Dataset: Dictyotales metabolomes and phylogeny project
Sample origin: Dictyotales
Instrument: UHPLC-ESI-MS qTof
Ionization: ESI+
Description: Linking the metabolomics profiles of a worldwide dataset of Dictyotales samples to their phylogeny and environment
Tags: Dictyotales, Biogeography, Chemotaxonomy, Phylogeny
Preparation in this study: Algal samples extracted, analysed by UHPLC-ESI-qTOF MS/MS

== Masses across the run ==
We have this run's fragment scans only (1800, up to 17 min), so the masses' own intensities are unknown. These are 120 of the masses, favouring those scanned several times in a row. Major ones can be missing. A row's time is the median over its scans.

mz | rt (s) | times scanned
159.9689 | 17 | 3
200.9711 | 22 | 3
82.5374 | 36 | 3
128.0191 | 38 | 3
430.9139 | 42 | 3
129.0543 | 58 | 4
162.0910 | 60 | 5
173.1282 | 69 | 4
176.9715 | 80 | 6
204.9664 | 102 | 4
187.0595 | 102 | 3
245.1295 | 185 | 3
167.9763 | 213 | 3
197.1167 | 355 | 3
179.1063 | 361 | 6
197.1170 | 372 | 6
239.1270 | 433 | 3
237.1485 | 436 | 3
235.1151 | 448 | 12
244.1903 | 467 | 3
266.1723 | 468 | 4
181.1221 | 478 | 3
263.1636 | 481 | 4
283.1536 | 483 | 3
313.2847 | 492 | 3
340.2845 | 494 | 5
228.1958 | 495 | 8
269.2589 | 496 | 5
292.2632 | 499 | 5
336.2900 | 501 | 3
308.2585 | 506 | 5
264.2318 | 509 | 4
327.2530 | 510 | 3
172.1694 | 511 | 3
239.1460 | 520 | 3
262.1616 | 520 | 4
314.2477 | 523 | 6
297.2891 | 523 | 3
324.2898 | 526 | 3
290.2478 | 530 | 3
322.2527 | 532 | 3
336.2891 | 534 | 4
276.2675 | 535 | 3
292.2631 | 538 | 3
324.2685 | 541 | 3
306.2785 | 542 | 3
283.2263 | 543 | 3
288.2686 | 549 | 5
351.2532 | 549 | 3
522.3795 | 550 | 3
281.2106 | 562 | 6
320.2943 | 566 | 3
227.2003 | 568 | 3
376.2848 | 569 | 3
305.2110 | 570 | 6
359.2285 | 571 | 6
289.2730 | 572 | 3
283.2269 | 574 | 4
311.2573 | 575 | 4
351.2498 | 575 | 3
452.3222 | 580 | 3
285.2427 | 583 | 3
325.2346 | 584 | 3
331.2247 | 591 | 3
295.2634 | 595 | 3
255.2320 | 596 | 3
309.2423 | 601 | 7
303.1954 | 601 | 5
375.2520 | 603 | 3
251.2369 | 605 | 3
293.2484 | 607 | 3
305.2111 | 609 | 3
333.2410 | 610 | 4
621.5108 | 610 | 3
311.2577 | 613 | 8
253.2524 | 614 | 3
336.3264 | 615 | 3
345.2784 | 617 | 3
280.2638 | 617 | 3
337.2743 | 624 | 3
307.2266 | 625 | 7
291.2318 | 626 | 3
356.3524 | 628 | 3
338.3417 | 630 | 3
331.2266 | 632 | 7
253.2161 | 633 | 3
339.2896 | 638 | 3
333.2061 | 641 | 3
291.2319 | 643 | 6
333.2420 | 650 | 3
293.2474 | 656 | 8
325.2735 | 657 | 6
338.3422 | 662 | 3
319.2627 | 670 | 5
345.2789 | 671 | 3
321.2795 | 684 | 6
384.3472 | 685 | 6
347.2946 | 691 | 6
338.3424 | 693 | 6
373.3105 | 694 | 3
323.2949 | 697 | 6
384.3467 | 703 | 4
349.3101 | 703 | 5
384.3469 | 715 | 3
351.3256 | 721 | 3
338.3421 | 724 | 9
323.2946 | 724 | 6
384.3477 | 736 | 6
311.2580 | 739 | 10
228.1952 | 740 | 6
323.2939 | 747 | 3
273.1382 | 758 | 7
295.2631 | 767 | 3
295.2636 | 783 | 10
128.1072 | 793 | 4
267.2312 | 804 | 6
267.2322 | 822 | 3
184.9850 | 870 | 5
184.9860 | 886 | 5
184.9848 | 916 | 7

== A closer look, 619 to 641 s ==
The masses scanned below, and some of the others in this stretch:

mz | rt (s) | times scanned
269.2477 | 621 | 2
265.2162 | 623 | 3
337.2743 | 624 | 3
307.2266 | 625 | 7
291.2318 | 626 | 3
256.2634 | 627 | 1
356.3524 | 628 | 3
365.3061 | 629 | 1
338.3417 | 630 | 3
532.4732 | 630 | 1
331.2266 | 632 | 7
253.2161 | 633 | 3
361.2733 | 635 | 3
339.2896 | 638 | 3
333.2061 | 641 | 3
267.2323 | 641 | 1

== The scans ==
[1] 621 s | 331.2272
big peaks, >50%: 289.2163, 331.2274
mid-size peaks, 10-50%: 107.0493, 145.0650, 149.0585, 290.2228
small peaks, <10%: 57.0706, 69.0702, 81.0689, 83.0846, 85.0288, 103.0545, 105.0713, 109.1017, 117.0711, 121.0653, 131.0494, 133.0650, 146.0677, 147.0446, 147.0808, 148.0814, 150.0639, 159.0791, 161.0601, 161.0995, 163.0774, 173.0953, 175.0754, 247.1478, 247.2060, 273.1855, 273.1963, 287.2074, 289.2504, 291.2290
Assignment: Likely formula C21H30O3 ([M+H]+, ion C21H31O3+).
Assigned peaks:
  331.2274 = C21H31O3+ (precursor)
  290.2228 = C19H30O2+•
  289.2163 = C19H29O2+
  161.0601 = C10H9O2+
  147.0808 = C10H11O+
  145.0650 = C10H9O+
  133.0650 = C9H9O+
  131.0494 = C9H7O+
  107.0493 = C7H7O+
  85.0288 = C4H5O2+

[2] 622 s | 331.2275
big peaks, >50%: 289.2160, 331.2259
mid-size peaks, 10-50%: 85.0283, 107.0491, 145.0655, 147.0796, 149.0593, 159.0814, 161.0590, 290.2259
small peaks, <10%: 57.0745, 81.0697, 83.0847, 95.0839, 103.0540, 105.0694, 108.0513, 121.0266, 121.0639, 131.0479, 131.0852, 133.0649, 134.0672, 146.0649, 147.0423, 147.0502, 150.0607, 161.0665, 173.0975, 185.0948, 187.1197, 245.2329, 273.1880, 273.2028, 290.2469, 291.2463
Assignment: Likely formula C21H30O3 ([M+H]+, ion C21H31O3+).
Assigned peaks:
  331.2259 = C21H31O3+ (precursor)
  289.2160 = C19H29O2+
  161.0590 = C10H9O2+
  159.0814 = C11H11O+
  149.0593 = C9H9O2+
  147.0796 = C10H11O+
  145.0655 = C10H9O+
  133.0649 = C9H9O+
  121.0639 = C8H9O+
  107.0491 = C7H7O+
  105.0694 = C8H9+
  85.0283 = C4H5O2+

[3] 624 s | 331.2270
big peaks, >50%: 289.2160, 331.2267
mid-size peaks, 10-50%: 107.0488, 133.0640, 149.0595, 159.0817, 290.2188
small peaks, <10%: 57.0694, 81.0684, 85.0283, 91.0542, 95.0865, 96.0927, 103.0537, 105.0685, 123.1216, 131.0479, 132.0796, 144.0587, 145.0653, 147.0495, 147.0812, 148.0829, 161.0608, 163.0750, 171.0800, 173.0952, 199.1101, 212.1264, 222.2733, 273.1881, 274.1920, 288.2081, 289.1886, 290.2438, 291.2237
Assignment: Likely formula C21H30O3 ([M+H]+, ion C21H31O3+).
Assigned peaks:
  331.2267 = C21H31O3+ (precursor)
  289.2160 = C19H29O2+
  173.0952 = C12H13O+
  149.0595 = C9H9O2+
  147.0812 = C10H11O+
  145.0653 = C10H9O+
  133.0640 = C9H9O+
  107.0488 = C7H7O+
  95.0865 = C7H11+
  85.0283 = C4H5O2+

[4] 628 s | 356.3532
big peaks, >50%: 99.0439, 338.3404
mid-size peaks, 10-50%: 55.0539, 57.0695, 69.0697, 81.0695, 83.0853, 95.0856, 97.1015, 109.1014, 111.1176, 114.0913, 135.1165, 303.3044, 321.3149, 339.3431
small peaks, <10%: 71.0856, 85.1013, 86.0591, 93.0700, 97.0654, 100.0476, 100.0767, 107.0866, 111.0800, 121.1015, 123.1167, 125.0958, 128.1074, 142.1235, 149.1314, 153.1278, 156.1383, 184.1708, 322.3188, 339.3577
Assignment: Best ion formula, uncertain: C22H46NO2+.
Assigned peaks:
  338.3404 = C22H44NO+
  321.3149 = C22H41O+
  303.3044 = C22H39+
  156.1383 = C9H18NO+
  153.1278 = C10H17O+
  142.1235 = C8H16NO+
  135.1165 = C10H15+
  128.1074 = C7H14NO+
  125.0958 = C8H13O+
  123.1167 = C9H15+
  121.1015 = C9H13+
  114.0913 = C6H12NO+
  111.1176 = C8H15+
  111.0800 = C7H11O+
  109.1014 = C8H13+
  99.0439 = C5H7O2+
  97.1015 = C7H13+
  97.0654 = C6H9O+
  95.0856 = C7H11+
  93.0700 = C7H9+
  86.0591 = C4H8NO+
  85.1013 = C6H13+
  83.0853 = C6H11+
  81.0695 = C6H9+
  71.0856 = C5H11+
  69.0697 = C5H9+
  57.0695 = C4H9+
  55.0539 = C4H7+

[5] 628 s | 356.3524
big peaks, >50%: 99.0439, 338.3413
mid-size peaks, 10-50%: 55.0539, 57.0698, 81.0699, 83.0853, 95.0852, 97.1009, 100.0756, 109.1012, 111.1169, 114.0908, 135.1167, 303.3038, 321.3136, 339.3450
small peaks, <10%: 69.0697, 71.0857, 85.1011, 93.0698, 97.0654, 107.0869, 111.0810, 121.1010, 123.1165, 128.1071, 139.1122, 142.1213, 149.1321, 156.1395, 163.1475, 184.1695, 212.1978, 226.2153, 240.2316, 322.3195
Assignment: The ion is C22H46NO2+.
Assigned peaks:
  338.3413 = C22H44NO+
  321.3136 = C22H41O+
  303.3038 = C22H39+
  240.2316 = C15H30NO+
  226.2153 = C14H28NO+
  163.1475 = C12H19+
  149.1321 = C11H17+
  139.1122 = C9H15O+
  135.1167 = C10H15+
  128.1071 = C7H14NO+
  123.1165 = C9H15+
  121.1010 = C9H13+
  114.0908 = C6H12NO+
  111.1169 = C8H15+
  111.0810 = C7H11O+
  109.1012 = C8H13+
  100.0756 = C5H10NO+
  99.0439 = C5H7O2+
  97.1009 = C7H13+
  97.0654 = C6H9O+
  95.0852 = C7H11+
  93.0698 = C7H9+
  85.1011 = C6H13+
  83.0853 = C6H11+
  81.0699 = C6H9+
  71.0857 = C5H11+
  69.0697 = C5H9+
  57.0698 = C4H9+
  55.0539 = C4H7+

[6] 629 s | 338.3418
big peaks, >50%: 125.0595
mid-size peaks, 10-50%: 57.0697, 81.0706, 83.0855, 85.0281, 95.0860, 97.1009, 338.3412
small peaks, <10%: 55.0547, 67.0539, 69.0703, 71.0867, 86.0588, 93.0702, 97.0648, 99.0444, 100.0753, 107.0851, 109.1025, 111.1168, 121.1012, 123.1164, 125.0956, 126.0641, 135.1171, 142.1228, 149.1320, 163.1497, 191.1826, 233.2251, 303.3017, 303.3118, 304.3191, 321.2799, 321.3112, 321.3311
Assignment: The ion is C22H44NO+.

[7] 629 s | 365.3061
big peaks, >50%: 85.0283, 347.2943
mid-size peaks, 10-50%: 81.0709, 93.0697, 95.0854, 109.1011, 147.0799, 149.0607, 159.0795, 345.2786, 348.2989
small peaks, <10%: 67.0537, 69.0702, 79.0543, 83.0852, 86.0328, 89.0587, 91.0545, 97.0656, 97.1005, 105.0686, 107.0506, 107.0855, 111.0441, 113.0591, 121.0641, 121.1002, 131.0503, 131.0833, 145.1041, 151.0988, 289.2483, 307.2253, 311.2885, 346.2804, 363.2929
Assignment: Small ions: 109.1011 C8H13+, 107.0855 C8H11+, 95.0854 C7H11+, 93.0697 C7H9+, 85.0283 C4H5O2+, 83.0852 C6H11+, 79.0543 C6H7+, 67.0537 C5H7+. No confident formula. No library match.

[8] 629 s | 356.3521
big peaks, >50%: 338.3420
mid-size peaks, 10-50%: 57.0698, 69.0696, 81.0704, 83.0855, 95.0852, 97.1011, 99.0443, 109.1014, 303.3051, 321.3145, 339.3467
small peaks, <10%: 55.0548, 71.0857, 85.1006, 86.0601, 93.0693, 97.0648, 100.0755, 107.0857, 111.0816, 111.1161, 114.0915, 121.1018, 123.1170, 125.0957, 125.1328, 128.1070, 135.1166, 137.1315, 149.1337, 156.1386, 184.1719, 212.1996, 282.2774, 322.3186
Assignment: The ion is C22H46NO2+. Likely class: Fatty Acyls.
Assigned peaks:
  338.3420 = C22H44NO+
  321.3145 = C22H41O+
  303.3051 = C22H39+
  212.1996 = C13H26NO+
  156.1386 = C9H18NO+
  135.1166 = C10H15+
  128.1070 = C7H14NO+
  125.1328 = C9H17+
  125.0957 = C8H13O+
  123.1170 = C9H15+
  121.1018 = C9H13+
  114.0915 = C6H12NO+
  111.1161 = C8H15+
  109.1014 = C8H13+
  100.0755 = C5H10NO+
  99.0443 = C5H7O2+
  97.1011 = C7H13+
  97.0648 = C6H9O+
  95.0852 = C7H11+
  93.0693 = C7H9+
  85.1006 = C6H13+
  83.0855 = C6H11+
  81.0704 = C6H9+
  71.0857 = C5H11+
  69.0696 = C5H9+
  57.0698 = C4H9+
  55.0548 = C4H7+

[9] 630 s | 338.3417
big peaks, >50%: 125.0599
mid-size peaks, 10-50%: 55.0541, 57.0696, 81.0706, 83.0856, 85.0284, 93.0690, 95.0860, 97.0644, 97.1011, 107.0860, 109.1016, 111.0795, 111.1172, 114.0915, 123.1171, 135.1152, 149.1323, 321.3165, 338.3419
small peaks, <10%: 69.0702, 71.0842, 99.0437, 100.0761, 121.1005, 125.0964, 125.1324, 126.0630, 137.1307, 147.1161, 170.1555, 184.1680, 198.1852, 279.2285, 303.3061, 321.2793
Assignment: The ion is C22H44NO+.
Assigned peaks:
  338.3419 = C22H44NO+ (precursor)
  321.3165 = C22H41O+
  303.3061 = C22H39+
  198.1852 = C12H24NO+
  149.1323 = C11H17+
  147.1161 = C11H15+
  125.1324 = C9H17+
  125.0964 = C8H13O+
  123.1171 = C9H15+
  121.1005 = C9H13+
  114.0915 = C6H12NO+
  111.1172 = C8H15+
  111.0795 = C7H11O+
  109.1016 = C8H13+
  107.0860 = C8H11+
  100.0761 = C5H10NO+
  97.1011 = C7H13+
  97.0644 = C6H9O+
  95.0860 = C7H11+
  93.0690 = C7H9+
  83.0856 = C6H11+
  81.0706 = C6H9+
  69.0702 = C5H9+
  57.0696 = C4H9+
  55.0541 = C4H7+

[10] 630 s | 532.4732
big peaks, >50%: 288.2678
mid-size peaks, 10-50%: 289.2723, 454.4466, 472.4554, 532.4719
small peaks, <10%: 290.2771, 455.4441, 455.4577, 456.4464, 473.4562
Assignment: Formula candidates: C34H62NO3+ 0.46. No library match.

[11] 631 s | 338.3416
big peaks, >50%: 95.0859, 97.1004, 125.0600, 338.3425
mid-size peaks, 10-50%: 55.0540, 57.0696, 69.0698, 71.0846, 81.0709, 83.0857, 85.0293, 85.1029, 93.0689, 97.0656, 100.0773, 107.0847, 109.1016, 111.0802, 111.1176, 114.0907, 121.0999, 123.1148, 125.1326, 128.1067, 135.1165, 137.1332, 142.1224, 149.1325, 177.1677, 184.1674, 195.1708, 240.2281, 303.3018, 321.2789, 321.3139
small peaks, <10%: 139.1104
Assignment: The ion is C22H44NO+.
Assigned peaks:
  338.3425 = C22H44NO+ (precursor)
  321.3139 = C22H41O+
  149.1325 = C11H17+
  142.1224 = C8H16NO+
  137.1332 = C10H17+
  135.1165 = C10H15+
  128.1067 = C7H14NO+
  125.1326 = C9H17+
  114.0907 = C6H12NO+
  111.1176 = C8H15+
  111.0802 = C7H11O+
  109.1016 = C8H13+
  107.0847 = C8H11+
  97.1004 = C7H13+
  97.0656 = C6H9O+
  95.0859 = C7H11+
  93.0689 = C7H9+
  83.0857 = C6H11+
  71.0846 = C5H11+
  69.0698 = C5H9+
  57.0696 = C4H9+
  55.0540 = C4H7+

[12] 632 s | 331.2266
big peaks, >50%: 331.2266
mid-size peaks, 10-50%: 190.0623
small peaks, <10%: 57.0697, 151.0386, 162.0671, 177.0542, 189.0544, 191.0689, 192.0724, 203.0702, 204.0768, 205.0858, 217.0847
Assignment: Likely formula C21H30O3 ([M+H]+, ion C21H31O3+). Likely class: Benzopyrans.
Assigned peaks:
  331.2266 = C21H31O3+ (precursor)
  205.0858 = C12H13O3+
  203.0702 = C12H11O3+
  190.0623 = C11H10O3+•
  189.0544 = C11H9O3+
  177.0542 = C10H9O3+
  151.0386 = C8H7O3+

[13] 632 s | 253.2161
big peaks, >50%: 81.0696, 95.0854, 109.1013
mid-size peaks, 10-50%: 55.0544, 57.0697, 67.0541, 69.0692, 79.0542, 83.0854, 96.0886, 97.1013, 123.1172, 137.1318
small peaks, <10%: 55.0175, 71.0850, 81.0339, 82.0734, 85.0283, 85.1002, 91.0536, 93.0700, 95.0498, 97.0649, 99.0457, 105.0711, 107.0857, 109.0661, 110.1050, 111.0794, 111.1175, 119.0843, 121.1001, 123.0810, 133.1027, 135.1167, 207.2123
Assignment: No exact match. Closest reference: FA 20:2;O ([M+H-H2O]+ 307.2632), shifted by -54.0470 (-C4H6). Ion formula C16H29O2+. Treat the relationship as a lead only.
Assigned peaks:
  137.1318 = C10H17+
  135.1167 = C10H15+
  123.1172 = C9H15+
  123.0810 = C8H11O+
  111.0794 = C7H11O+
  109.1013 = C8H13+
  107.0857 = C8H11+
  97.1013 = C7H13+
  97.0649 = C6H9O+
  95.0854 = C7H11+
  95.0498 = C6H7O+
  93.0700 = C7H9+
  91.0536 = C7H7+
  85.1002 = C6H13+
  83.0854 = C6H11+
  81.0696 = C6H9+
  79.0542 = C6H7+
  71.0850 = C5H11+
  69.0692 = C5H9+
  67.0541 = C5H7+
  57.0697 = C4H9+
  55.0544 = C4H7+

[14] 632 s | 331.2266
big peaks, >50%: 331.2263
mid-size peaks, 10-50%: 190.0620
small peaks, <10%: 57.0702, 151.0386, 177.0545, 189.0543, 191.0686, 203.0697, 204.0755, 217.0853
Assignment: Likely formula C21H30O3 ([M+H]+, ion C21H31O3+). Likely class: Benzopyrans.
Assigned peaks:
  331.2263 = C21H31O3+ (precursor)
  203.0697 = C12H11O3+
  190.0620 = C11H10O3+•
  189.0543 = C11H9O3+
  177.0545 = C10H9O3+
  151.0386 = C8H7O3+

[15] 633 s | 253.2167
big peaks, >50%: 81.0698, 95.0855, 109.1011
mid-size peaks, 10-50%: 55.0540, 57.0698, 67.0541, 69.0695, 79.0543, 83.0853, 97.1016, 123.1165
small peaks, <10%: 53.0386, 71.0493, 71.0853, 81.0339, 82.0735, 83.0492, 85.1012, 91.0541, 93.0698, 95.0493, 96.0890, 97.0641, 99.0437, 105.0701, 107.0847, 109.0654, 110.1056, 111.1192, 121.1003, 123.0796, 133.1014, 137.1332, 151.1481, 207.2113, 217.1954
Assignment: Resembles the [M+H-H2O]+ spectrum of FA 20:2;O (m/z 307.2632); the precursor differs by -C4H6. That gives C16H29O2+. Treat the relationship as a lead only.
Assigned peaks:
  137.1332 = C10H17+
  133.1014 = C10H13+
  123.1165 = C9H15+
  121.1003 = C9H13+
  109.1011 = C8H13+
  107.0847 = C8H11+
  105.0701 = C8H9+
  97.1016 = C7H13+
  97.0641 = C6H9O+
  95.0855 = C7H11+
  93.0698 = C7H9+
  85.1012 = C6H13+
  83.0853 = C6H11+
  81.0698 = C6H9+
  79.0543 = C6H7+
  71.0853 = C5H11+
  69.0695 = C5H9+
  67.0541 = C5H7+
  57.0698 = C4H9+
  55.0540 = C4H7+
  53.0386 = C4H5+

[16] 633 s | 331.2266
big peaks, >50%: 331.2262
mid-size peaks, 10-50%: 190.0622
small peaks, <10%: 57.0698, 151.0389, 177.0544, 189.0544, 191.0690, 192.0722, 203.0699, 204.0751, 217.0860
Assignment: Likely formula C21H30O3 ([M+H]+, ion C21H31O3+). Likely class: Benzopyrans.
Assigned peaks:
  331.2262 = C21H31O3+ (precursor)
  203.0699 = C12H11O3+
  190.0622 = C11H10O3+•
  177.0544 = C10H9O3+
  151.0389 = C8H7O3+

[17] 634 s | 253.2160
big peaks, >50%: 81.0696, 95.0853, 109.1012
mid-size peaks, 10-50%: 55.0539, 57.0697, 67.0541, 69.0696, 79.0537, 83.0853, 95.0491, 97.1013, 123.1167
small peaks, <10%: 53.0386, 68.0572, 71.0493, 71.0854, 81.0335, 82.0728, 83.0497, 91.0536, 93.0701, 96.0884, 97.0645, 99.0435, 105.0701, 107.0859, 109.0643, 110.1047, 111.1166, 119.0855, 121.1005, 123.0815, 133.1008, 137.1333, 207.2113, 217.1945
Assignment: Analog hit: FA 20:2;O | [M+H-H2O]+ | delta -54.0470 | -C4H6. That gives C16H29O2+. The scaffold is a hypothesis.
Assigned peaks:
  137.1333 = C10H17+
  133.1008 = C10H13+
  123.1167 = C9H15+
  121.1005 = C9H13+
  119.0855 = C9H11+
  109.1012 = C8H13+
  107.0859 = C8H11+
  105.0701 = C8H9+
  97.1013 = C7H13+
  97.0645 = C6H9O+
  95.0853 = C7H11+
  93.0701 = C7H9+
  83.0853 = C6H11+
  81.0696 = C6H9+
  79.0537 = C6H7+
  71.0854 = C5H11+
  69.0696 = C5H9+
  67.0541 = C5H7+
  57.0697 = C4H9+
  55.0539 = C4H7+
  53.0386 = C4H5+

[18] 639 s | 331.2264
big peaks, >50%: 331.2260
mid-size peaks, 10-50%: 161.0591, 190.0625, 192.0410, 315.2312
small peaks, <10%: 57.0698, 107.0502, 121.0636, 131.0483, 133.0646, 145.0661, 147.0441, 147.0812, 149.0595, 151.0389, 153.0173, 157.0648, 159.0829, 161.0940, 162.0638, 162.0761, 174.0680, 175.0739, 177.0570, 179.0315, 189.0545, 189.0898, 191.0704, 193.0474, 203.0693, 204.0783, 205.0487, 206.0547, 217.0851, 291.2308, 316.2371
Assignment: Likely formula C21H30O3 ([M+H]+, ion C21H31O3+).
Ranked candidates for C21H30O3 [M+H]+:
  7-methoxy-2-undecylchromen-4-one, CCCCCCCCCCCc1cc(=O)c2ccc(OC)cc2o1 0.30
  6-methoxy-2-undecylchromen-4-one, CCCCCCCCCCCc1cc(=O)c2cc(OC)ccc2o1 0.14
  none of these 0.56
Assigned peaks:
  331.2260 = C21H31O3+ (precursor)
  217.0851 = C13H13O3+
  203.0693 = C12H11O3+
  191.0704 = C11H11O3+
  190.0625 = C11H10O3+•
  189.0545 = C11H9O3+
  174.0680 = C11H10O2+•
  161.0591 = C10H9O2+
  157.0648 = C11H9O+
  151.0389 = C8H7O3+
  149.0595 = C9H9O2+
  147.0812 = C10H11O+
  147.0441 = C9H7O2+
  133.0646 = C9H9O+
  57.0698 = C4H9+

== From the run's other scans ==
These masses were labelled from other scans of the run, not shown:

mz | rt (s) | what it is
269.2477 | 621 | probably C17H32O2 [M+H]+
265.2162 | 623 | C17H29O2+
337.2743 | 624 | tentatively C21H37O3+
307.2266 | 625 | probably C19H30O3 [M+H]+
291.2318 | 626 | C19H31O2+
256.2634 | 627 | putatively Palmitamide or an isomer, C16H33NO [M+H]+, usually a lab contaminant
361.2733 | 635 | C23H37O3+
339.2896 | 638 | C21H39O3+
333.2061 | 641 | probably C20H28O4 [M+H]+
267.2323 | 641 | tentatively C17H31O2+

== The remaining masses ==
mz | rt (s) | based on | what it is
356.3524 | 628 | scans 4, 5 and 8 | tentatively C22H46NO2+
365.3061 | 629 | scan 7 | unknown
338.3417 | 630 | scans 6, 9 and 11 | probably C22H44NO+
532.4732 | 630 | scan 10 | unknown
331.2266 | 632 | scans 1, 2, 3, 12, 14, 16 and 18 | probably C21H30O3 [M+H]+
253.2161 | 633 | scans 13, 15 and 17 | C16H29O2+